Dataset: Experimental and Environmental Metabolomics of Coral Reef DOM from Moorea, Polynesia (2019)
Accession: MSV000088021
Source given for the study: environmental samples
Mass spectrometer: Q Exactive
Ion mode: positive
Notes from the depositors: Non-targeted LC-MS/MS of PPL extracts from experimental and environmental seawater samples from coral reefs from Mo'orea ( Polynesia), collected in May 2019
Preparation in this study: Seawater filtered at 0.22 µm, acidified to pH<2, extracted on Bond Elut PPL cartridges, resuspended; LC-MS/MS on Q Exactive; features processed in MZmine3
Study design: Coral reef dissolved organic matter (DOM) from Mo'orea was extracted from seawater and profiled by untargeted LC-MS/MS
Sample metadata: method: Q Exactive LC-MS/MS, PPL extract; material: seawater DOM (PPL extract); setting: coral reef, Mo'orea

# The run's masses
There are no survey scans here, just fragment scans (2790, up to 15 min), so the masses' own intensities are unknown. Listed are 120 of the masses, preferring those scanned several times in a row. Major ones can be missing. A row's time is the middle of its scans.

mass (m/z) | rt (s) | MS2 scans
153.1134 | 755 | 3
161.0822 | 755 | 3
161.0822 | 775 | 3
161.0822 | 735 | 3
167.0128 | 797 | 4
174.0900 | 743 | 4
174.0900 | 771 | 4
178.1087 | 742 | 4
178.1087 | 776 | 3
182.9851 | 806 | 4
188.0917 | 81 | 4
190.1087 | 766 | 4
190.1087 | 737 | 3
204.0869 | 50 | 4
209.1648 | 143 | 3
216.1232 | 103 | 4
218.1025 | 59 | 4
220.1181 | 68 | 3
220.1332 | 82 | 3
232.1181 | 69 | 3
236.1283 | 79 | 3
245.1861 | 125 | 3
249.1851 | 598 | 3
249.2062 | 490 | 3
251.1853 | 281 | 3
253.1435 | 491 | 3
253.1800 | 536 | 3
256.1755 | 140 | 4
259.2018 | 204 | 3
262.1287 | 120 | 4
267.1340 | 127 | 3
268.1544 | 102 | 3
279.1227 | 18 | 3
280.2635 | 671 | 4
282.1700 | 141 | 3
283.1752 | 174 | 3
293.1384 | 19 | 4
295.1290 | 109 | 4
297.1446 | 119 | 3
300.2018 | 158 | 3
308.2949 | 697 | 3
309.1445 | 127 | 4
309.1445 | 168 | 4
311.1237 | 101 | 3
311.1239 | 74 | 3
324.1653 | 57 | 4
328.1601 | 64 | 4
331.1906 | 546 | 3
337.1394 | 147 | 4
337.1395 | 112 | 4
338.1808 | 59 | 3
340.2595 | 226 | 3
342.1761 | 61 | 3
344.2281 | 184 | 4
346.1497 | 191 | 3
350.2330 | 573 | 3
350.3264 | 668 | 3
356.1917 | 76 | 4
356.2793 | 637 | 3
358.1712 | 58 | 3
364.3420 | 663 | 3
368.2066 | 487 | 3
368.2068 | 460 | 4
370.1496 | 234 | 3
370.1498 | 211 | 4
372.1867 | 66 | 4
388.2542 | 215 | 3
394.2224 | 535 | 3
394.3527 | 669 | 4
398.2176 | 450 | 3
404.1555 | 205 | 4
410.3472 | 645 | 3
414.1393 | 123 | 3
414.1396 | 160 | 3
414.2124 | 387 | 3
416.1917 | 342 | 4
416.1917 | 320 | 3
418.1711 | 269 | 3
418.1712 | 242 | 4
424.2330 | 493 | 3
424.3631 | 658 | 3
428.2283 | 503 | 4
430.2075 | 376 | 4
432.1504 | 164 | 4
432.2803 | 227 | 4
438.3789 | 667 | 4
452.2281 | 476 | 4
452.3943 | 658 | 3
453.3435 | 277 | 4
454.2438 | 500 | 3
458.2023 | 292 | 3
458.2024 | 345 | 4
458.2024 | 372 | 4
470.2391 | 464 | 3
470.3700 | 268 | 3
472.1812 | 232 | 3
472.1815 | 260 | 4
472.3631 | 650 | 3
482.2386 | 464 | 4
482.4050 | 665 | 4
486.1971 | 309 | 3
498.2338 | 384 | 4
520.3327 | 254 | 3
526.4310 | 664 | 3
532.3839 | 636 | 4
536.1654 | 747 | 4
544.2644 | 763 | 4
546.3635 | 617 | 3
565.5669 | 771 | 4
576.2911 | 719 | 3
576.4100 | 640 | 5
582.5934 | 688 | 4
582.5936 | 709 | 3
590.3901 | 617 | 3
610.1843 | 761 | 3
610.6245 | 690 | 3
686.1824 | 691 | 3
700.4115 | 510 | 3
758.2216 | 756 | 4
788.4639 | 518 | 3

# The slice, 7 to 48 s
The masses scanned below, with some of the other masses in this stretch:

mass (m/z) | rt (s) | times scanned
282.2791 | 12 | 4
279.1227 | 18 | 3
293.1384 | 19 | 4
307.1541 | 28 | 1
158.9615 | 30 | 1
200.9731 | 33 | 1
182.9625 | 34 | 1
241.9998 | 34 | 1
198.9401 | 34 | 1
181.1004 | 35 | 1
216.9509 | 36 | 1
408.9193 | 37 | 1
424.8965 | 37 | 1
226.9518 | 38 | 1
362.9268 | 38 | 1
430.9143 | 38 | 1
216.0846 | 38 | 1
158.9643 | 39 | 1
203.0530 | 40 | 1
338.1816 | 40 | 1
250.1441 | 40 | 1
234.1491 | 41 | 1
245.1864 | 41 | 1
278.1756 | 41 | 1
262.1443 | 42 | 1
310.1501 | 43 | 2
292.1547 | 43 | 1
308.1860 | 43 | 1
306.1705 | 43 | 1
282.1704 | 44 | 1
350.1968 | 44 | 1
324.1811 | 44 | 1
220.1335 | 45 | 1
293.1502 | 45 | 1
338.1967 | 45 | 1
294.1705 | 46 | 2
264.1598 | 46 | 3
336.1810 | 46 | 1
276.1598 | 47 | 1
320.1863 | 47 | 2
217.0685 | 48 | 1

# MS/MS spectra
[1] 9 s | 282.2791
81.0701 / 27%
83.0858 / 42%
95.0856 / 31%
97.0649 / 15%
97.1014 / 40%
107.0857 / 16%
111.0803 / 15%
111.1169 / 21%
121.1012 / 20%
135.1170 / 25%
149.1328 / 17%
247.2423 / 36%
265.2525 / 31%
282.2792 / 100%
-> A weak lead: FA 18:1 amide, C18H35NO, [M+H]+.
Fragment ions: 282.2792 C18H36NO+ (precursor); 265.2525 C18H33O+ loss of NH3; 247.2423 C18H31+ loss of H2O + NH3; 149.1328 C11H17+; 135.1170 C10H15+; 121.1012 C9H13+; 111.1169 C8H15+; 111.0803 C7H11O+; 107.0857 C8H11+; 97.1014 C7H13+; 97.0649 C6H9O+; 95.0856 C7H11+; 83.0858 C6H11+; 81.0701 C6H9+

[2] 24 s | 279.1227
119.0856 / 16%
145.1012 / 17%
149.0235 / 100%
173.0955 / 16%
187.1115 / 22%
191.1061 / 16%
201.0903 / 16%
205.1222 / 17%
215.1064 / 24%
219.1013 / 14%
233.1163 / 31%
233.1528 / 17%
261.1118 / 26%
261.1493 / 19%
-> Likely formula C15H18O5 ([M+H]+, ion C15H19O5+).
Fragment ions: 261.1118 C15H17O4+ loss of H2O; 219.1013 C13H15O3+ loss of C2H4O2; 215.1064 C14H15O2+ loss of CH2O2 + H2O; 205.1222 C13H17O2+ loss of C2H2O3; 201.0903 C13H13O2+ loss of C2H6O3; 191.1061 C12H15O2+ loss of C3H4O3; 187.1115 C13H15O+ loss of C2H4O4; 173.0955 C12H13O+; 149.0235 C8H5O3+; 145.1012 C11H13+; 119.0856 C9H11+

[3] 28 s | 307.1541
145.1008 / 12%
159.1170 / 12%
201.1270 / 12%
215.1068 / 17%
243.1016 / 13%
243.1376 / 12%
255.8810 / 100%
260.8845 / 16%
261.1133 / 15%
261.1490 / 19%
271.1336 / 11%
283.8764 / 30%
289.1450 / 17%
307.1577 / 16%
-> Likely formula C17H22O5 ([M+H]+, ion C17H23O5+).

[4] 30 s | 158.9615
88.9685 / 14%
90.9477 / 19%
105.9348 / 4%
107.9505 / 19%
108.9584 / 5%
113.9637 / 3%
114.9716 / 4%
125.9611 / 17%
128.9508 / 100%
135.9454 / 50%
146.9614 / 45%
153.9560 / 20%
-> Likely salt cluster ion.

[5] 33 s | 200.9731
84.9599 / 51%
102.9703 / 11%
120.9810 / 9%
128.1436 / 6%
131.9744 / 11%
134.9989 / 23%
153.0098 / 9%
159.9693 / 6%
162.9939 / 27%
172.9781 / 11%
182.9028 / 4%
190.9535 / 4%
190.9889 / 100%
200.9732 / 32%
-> Likely calcium adduct ion: CaC8H3NO3+.

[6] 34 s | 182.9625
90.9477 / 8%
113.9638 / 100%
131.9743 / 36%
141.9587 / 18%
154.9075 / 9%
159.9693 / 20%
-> Likely inorganic or metal-containing ion.

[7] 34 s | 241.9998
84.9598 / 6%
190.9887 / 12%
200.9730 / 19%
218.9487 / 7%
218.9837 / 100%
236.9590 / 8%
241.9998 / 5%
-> Likely inorganic or metal-containing ion.

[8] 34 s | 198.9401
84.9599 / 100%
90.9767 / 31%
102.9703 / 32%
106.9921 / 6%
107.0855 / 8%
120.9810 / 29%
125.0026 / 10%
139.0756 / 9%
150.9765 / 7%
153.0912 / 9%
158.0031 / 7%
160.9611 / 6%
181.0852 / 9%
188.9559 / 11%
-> Likely calcium adduct ion: CaCH3O9+.

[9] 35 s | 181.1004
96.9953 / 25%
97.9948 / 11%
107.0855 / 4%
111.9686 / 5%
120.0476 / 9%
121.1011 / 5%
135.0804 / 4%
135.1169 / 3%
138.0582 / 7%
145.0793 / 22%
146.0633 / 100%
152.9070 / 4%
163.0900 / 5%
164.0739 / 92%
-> Neutral losses: NH3 to 164.0739, H2O + NH3 to 146.0633, 2 H2O to 145.0793. Candidate ion formulas, none certain: C6H17N2O2S+, score 0.93. The first would be C6H16N2O2S as [M+H]+. If C6H17N2O2S+: fragments: 164.0739 C6H14NO2S+, 163.0900 C6H15N2OS+, 146.0633 C6H12NOS+, 145.0793 C6H13N2S+, 138.0582 C4H12NO2S+, 120.0476 C4H10NOS+. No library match.

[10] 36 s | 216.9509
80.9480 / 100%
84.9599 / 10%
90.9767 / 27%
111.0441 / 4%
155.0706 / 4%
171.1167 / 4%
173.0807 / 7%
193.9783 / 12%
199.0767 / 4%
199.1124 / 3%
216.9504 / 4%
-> Likely inorganic or metal-containing ion.

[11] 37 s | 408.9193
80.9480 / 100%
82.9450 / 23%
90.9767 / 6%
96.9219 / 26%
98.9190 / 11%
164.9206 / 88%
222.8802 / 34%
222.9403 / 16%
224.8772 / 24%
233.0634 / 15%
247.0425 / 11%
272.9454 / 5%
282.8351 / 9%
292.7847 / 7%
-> Likely inorganic or metal-containing ion.

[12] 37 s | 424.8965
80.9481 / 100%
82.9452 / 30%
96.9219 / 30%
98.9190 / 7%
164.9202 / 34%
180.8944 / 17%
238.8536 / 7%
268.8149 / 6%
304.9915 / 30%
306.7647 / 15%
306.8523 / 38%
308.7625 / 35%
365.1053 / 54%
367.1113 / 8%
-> Likely inorganic or metal-containing ion.

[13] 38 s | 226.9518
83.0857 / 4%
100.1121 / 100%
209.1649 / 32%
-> Likely salt cluster ion. A better scan would help confirm this.

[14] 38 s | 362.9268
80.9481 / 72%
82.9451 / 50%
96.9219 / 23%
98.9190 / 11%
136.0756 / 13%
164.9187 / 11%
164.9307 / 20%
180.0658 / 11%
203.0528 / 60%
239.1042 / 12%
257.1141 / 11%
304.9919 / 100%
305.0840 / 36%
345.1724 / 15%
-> Likely salt cluster ion.

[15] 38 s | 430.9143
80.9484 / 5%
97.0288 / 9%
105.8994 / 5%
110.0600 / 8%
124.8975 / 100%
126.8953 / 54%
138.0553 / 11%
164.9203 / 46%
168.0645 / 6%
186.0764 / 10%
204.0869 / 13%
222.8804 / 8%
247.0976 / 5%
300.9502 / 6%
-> Likely salt cluster ion.

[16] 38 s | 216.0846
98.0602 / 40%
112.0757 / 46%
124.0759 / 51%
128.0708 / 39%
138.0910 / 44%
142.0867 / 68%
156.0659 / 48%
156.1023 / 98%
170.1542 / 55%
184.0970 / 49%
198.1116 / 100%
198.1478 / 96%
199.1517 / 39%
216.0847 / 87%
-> Ion formula probably C7H15NNaO5+. A better scan would help confirm this.

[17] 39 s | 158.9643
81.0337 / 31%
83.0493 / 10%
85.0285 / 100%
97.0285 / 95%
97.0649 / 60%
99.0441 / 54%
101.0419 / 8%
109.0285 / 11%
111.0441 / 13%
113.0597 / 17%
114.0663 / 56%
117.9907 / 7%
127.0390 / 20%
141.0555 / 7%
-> Likely salt cluster ion. A better scan would help confirm this.

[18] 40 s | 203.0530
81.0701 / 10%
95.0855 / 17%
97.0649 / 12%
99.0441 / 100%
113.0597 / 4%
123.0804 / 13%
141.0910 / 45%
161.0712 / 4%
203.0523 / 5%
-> Ion formula probably C6H12NaO6+. A better scan would help confirm this.
Fragment ions: 203.0523 C6H12NaO6+ (precursor); 99.0441 C5H7O2+

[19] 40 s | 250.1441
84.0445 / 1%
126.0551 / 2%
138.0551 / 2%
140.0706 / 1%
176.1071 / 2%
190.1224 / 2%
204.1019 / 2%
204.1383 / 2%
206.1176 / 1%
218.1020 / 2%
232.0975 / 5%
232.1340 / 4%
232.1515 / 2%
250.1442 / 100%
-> The ion is C14H20NO3+.
Fragment ions: 250.1442 C14H20NO3+ (precursor); 232.1340 C14H18NO2+ loss of H2O; 206.1176 C12H16NO2+ loss of C2H4O; 204.1383 C13H18NO+ loss of CH2O2; 204.1019 C12H14NO2+ loss of C2H6O; 190.1224 C12H16NO+ loss of C2H4O2; 176.1071 C11H14NO+ loss of C3H6O2; 140.0706 C7H10NO2+; 138.0551 C7H8NO2+; 126.0551 C6H8NO2+; 84.0445 C4H6NO+

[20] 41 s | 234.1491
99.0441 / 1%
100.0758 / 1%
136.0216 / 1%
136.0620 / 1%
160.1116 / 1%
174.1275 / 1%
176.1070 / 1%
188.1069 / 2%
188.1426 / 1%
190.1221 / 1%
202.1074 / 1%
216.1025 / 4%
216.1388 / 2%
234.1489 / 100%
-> The ion is C14H20NO2+.
Fragment ions: 234.1489 C14H20NO2+ (precursor); 216.1388 C14H18NO+ loss of H2O; 190.1221 C12H16NO+ loss of C2H4O; 188.1426 C13H18N+ loss of CH2O2; 188.1069 C12H14NO+ loss of C2H6O; 176.1070 C11H14NO+ loss of C3H6O; 174.1275 C12H16N+ loss of C2H4O2; 160.1116 C11H14N+ loss of C3H6O2; 100.0758 C5H10NO+; 99.0441 C5H7O2+

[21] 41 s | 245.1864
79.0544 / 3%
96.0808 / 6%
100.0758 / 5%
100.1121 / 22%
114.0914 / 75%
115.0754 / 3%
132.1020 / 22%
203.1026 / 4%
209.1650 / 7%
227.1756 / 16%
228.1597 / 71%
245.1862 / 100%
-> [M+H]+ of C12H24N2O3, probably N-(6-aminohexanoyl)-6-aminohexanoic acid, NCCCCCC(=O)NCCCCCC(=O)O. Likely class: Fatty Acyls.
Ranked candidates for C12H24N2O3 [M+H]+: N-(6-aminohexanoyl)-6-aminohexanoic acid, NCCCCCC(=O)NCCCCCC(=O)O (73%); something else (27%)
Fragment ions: 245.1862 C12H25N2O3+ (precursor); 228.1597 C12H22NO3+ loss of NH3; 227.1756 C12H23N2O2+ loss of H2O; 209.1650 C12H21N2O+ loss of 2 H2O; 132.1020 C6H14NO2+ from *NCCCCCC(=O)O; 115.0754 C6H11O2+ from *CCCCCC(=O)O; 114.0914 C6H12NO+ from *C(=O)CCCCCN; 100.1121 C6H14N+; 100.0758 C5H10NO+; 96.0808 C6H10N+

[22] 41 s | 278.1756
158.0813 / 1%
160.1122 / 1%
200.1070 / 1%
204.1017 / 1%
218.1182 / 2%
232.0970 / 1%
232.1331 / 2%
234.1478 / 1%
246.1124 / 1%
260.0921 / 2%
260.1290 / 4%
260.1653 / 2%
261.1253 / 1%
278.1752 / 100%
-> Ion formula probably C16H24NO3+.
Fragment ions: 278.1752 C16H24NO3+ (precursor); 260.1653 C16H22NO2+ loss of H2O; 232.1331 C14H18NO2+ loss of C2H6O; 218.1182 C13H16NO2+ loss of C3H8O; 204.1017 C12H14NO2+ loss of C4H10O; 200.1070 C13H14NO+; 160.1122 C11H14N+; 158.0813 C7H12NO3+

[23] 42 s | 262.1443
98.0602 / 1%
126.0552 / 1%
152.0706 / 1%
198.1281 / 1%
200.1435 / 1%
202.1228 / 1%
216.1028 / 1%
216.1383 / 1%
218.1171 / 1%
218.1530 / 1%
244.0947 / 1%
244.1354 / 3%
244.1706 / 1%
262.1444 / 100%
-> Ion formula probably C15H20NO3+.
Fragment ions: 262.1444 C15H20NO3+ (precursor); 218.1171 C13H16NO2+ loss of C2H4O; 216.1383 C14H18NO+ loss of CH2O2; 216.1028 C13H14NO2+ loss of C2H6O; 202.1228 C13H16NO+ loss of C2H4O2; 200.1435 C14H18N+ loss of CH2O3; 198.1281 C14H16N+ loss of CH2O2 + H2O; 152.0706 C8H10NO2+; 126.0552 C6H8NO2+; 98.0602 C5H8NO+

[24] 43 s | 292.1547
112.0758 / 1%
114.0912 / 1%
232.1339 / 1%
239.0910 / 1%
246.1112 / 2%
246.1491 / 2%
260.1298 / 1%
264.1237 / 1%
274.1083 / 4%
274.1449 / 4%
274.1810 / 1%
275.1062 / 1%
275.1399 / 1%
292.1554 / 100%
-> The ion is C16H22NO4+.
Fragment ions: 292.1554 C16H22NO4+ (precursor); 274.1449 C16H20NO3+ loss of H2O; 264.1237 C14H18NO4+ loss of C2H4; 246.1491 C15H20NO2+ loss of CH2O2; 232.1339 C14H18NO2+ loss of C2H4O2; 114.0912 C6H12NO+; 112.0758 C6H10NO+

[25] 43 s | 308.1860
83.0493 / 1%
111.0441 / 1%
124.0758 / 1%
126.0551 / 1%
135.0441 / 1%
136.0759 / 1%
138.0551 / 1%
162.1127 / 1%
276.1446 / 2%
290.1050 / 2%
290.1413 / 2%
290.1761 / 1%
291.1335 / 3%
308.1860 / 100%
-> The ion is C17H26NO4+. A better scan would help confirm this.
Fragment ions: 308.1860 C17H26NO4+ (precursor); 290.1761 C17H24NO3+ loss of H2O; 162.1127 C7H16NO3+; 138.0551 C7H8NO2+; 136.0759 C8H10NO+; 135.0441 C8H7O2+; 126.0551 C6H8NO2+; 124.0758 C7H10NO+; 111.0441 C6H7O2+; 83.0493 C5H7O+

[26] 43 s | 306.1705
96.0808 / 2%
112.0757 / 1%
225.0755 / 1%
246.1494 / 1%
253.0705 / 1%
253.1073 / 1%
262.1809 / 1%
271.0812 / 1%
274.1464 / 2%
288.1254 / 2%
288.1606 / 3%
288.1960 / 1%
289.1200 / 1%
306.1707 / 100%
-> The ion is C17H24NO4+. A better scan would help confirm this.
Fragment ions: 306.1707 C17H24NO4+ (precursor); 288.1606 C17H22NO3+ loss of H2O; 262.1809 C16H24NO2+ loss of CO2; 246.1494 C15H20NO2+ loss of C2H4O2; 112.0757 C6H10NO+; 96.0808 C6H10N+

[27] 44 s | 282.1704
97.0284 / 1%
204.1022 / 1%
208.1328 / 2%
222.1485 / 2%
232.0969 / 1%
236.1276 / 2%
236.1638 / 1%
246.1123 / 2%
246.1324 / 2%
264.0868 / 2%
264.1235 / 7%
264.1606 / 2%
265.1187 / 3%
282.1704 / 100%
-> The ion is C15H24NO4+.

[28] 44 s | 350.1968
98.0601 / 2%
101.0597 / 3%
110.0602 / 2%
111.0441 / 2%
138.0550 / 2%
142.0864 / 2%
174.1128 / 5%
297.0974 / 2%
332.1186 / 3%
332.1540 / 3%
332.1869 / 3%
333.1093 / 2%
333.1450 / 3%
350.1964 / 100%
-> Likely formula C19H27NO5 ([M+H]+, ion C19H28NO5+). A better scan would help confirm this.
Fragment ions: 350.1964 C19H28NO5+ (precursor); 332.1869 C19H26NO4+ loss of H2O; 174.1128 C8H16NO3+; 142.0864 C7H12NO2+; 138.0550 C7H8NO2+; 111.0441 C6H7O2+; 110.0602 C6H8NO+; 101.0597 C5H9O2+; 98.0601 C5H8NO+

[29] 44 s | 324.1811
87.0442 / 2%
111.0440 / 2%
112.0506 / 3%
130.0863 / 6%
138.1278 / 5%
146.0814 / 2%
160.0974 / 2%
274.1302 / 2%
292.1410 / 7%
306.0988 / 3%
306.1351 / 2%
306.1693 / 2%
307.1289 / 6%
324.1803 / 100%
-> Ion formula probably C17H26NO5+. A better scan would help confirm this.
Fragment ions: 324.1803 C17H26NO5+ (precursor); 306.1693 C17H24NO4+ loss of H2O; 160.0974 C7H14NO3+; 111.0440 C6H7O2+; 87.0442 C4H7O2+

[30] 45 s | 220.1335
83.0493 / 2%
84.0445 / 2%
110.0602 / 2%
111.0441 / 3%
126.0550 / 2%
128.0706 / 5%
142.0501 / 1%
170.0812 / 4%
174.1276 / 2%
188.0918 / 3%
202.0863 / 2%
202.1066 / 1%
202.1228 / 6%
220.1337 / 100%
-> Likely formula C13H17NO2 ([M+H]+, ion C13H18NO2+).
Fragment ions: 220.1337 C13H18NO2+ (precursor); 202.1228 C13H16NO+ loss of H2O; 174.1276 C12H16N+ loss of CH2O2; 128.0706 C6H10NO2+ loss of C7H8; 126.0550 C6H8NO2+ loss of C7H10; 111.0441 C6H7O2+; 110.0602 C6H8NO+; 84.0445 C4H6NO+; 83.0493 C5H7O+

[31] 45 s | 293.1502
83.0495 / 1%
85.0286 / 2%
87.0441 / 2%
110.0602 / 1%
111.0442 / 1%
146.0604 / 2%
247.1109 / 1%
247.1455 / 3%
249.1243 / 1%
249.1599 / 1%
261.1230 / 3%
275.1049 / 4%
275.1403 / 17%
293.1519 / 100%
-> Neutral losses: H2O to 275.1403, CH4O to 261.1230, CH2O2 to 247.1455. Low-mass fragments fit 111.0442 C6H7O2+, 110.0602 C6H8NO+, 87.0441 C4H7O2+, 85.0286 C4H5O2+, 83.0495 C5H7O+. No confident formula. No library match.

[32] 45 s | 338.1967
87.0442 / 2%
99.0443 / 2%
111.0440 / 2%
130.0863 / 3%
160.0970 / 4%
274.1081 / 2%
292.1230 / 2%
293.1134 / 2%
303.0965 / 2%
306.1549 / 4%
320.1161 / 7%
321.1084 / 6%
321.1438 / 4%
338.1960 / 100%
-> Ion formula probably C18H28NO5+. A better scan would help confirm this.
Ranked candidates for C18H27NO5 [M+H]+: Propanidid, CCCOC(=O)Cc1ccc(OCC(=O)N(CC)CC)c(OC)c1 (17%); something else (83%)
Fragment ions: 338.1960 C18H28NO5+ (precursor); 160.0970 C7H14NO3+; 130.0863 C6H12NO2+; 111.0440 C6H7O2+; 99.0443 C5H7O2+; 87.0442 C4H7O2+

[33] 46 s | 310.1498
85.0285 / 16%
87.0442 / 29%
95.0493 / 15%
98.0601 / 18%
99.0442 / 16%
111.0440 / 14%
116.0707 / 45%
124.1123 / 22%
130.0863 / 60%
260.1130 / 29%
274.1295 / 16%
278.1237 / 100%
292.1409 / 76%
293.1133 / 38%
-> Likely formula C12H23NO8 ([M+H]+, ion C12H24NO8+).
Fragment ions: 278.1237 C11H20NO7+ loss of CH4O; 274.1295 C12H20NO6+ loss of 2 H2O; 260.1130 C11H18NO6+; 130.0863 C6H12NO2+; 124.1123 C8H14N+; 116.0707 C5H10NO2+; 111.0440 C6H7O2+; 99.0442 C5H7O2+; 98.0601 C5H8NO+; 95.0493 C6H7O+; 87.0442 C4H7O2+; 85.0285 C4H5O2+

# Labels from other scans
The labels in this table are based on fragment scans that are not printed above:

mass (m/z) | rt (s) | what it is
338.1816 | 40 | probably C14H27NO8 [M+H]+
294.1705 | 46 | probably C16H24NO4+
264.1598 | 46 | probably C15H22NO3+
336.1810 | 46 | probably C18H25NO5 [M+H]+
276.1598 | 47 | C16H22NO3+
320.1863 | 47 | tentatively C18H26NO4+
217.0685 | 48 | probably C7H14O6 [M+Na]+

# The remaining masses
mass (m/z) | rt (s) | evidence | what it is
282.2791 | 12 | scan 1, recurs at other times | tentatively FA 18:1 amide, C18H35NO [M+H]+, usually a lab contaminant (perhaps background, or a peak's tail)
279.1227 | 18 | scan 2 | probably C15H18O5 [M+H]+
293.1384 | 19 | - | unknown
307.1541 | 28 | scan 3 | probably C17H22O5 [M+H]+
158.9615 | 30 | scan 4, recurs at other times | probably a salt cluster ion (perhaps background, or a peak's tail)
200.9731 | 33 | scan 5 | probably a calcium adduct ion
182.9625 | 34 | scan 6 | probably an inorganic or metal-containing ion
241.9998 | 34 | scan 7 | probably an inorganic or metal-containing ion
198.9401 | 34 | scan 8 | probably a calcium adduct ion
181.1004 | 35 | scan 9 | unknown
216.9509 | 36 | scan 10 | probably an inorganic or metal-containing ion
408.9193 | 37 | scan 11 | probably an inorganic or metal-containing ion
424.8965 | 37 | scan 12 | probably an inorganic or metal-containing ion
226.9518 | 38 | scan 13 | probably a salt cluster ion
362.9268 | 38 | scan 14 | probably a salt cluster ion
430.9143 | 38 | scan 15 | probably a salt cluster ion
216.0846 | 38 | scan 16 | tentatively C7H15NNaO5+
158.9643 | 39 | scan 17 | probably a salt cluster ion
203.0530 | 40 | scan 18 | tentatively C6H12NaO6+
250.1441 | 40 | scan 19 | C14H20NO3+
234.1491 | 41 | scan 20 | C14H20NO2+
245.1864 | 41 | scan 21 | likely N-(6-aminohexanoyl)-6-aminohexanoic acid, C12H24N2O3 [M+H]+, usually a lab contaminant
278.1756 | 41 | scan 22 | tentatively C16H24NO3+
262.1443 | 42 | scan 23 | tentatively C15H20NO3+
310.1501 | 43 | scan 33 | probably C12H23NO8 [M+H]+
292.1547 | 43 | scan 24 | C16H22NO4+
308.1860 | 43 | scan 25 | probably C17H26NO4+
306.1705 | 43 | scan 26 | probably C17H24NO4+
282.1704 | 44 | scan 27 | probably C15H24NO4+
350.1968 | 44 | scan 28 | probably C19H27NO5 [M+H]+
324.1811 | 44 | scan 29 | tentatively C17H26NO5+
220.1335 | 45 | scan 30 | probably C13H17NO2 [M+H]+
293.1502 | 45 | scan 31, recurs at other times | unknown (perhaps background, or a peak's tail)
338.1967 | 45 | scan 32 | tentatively C18H28NO5+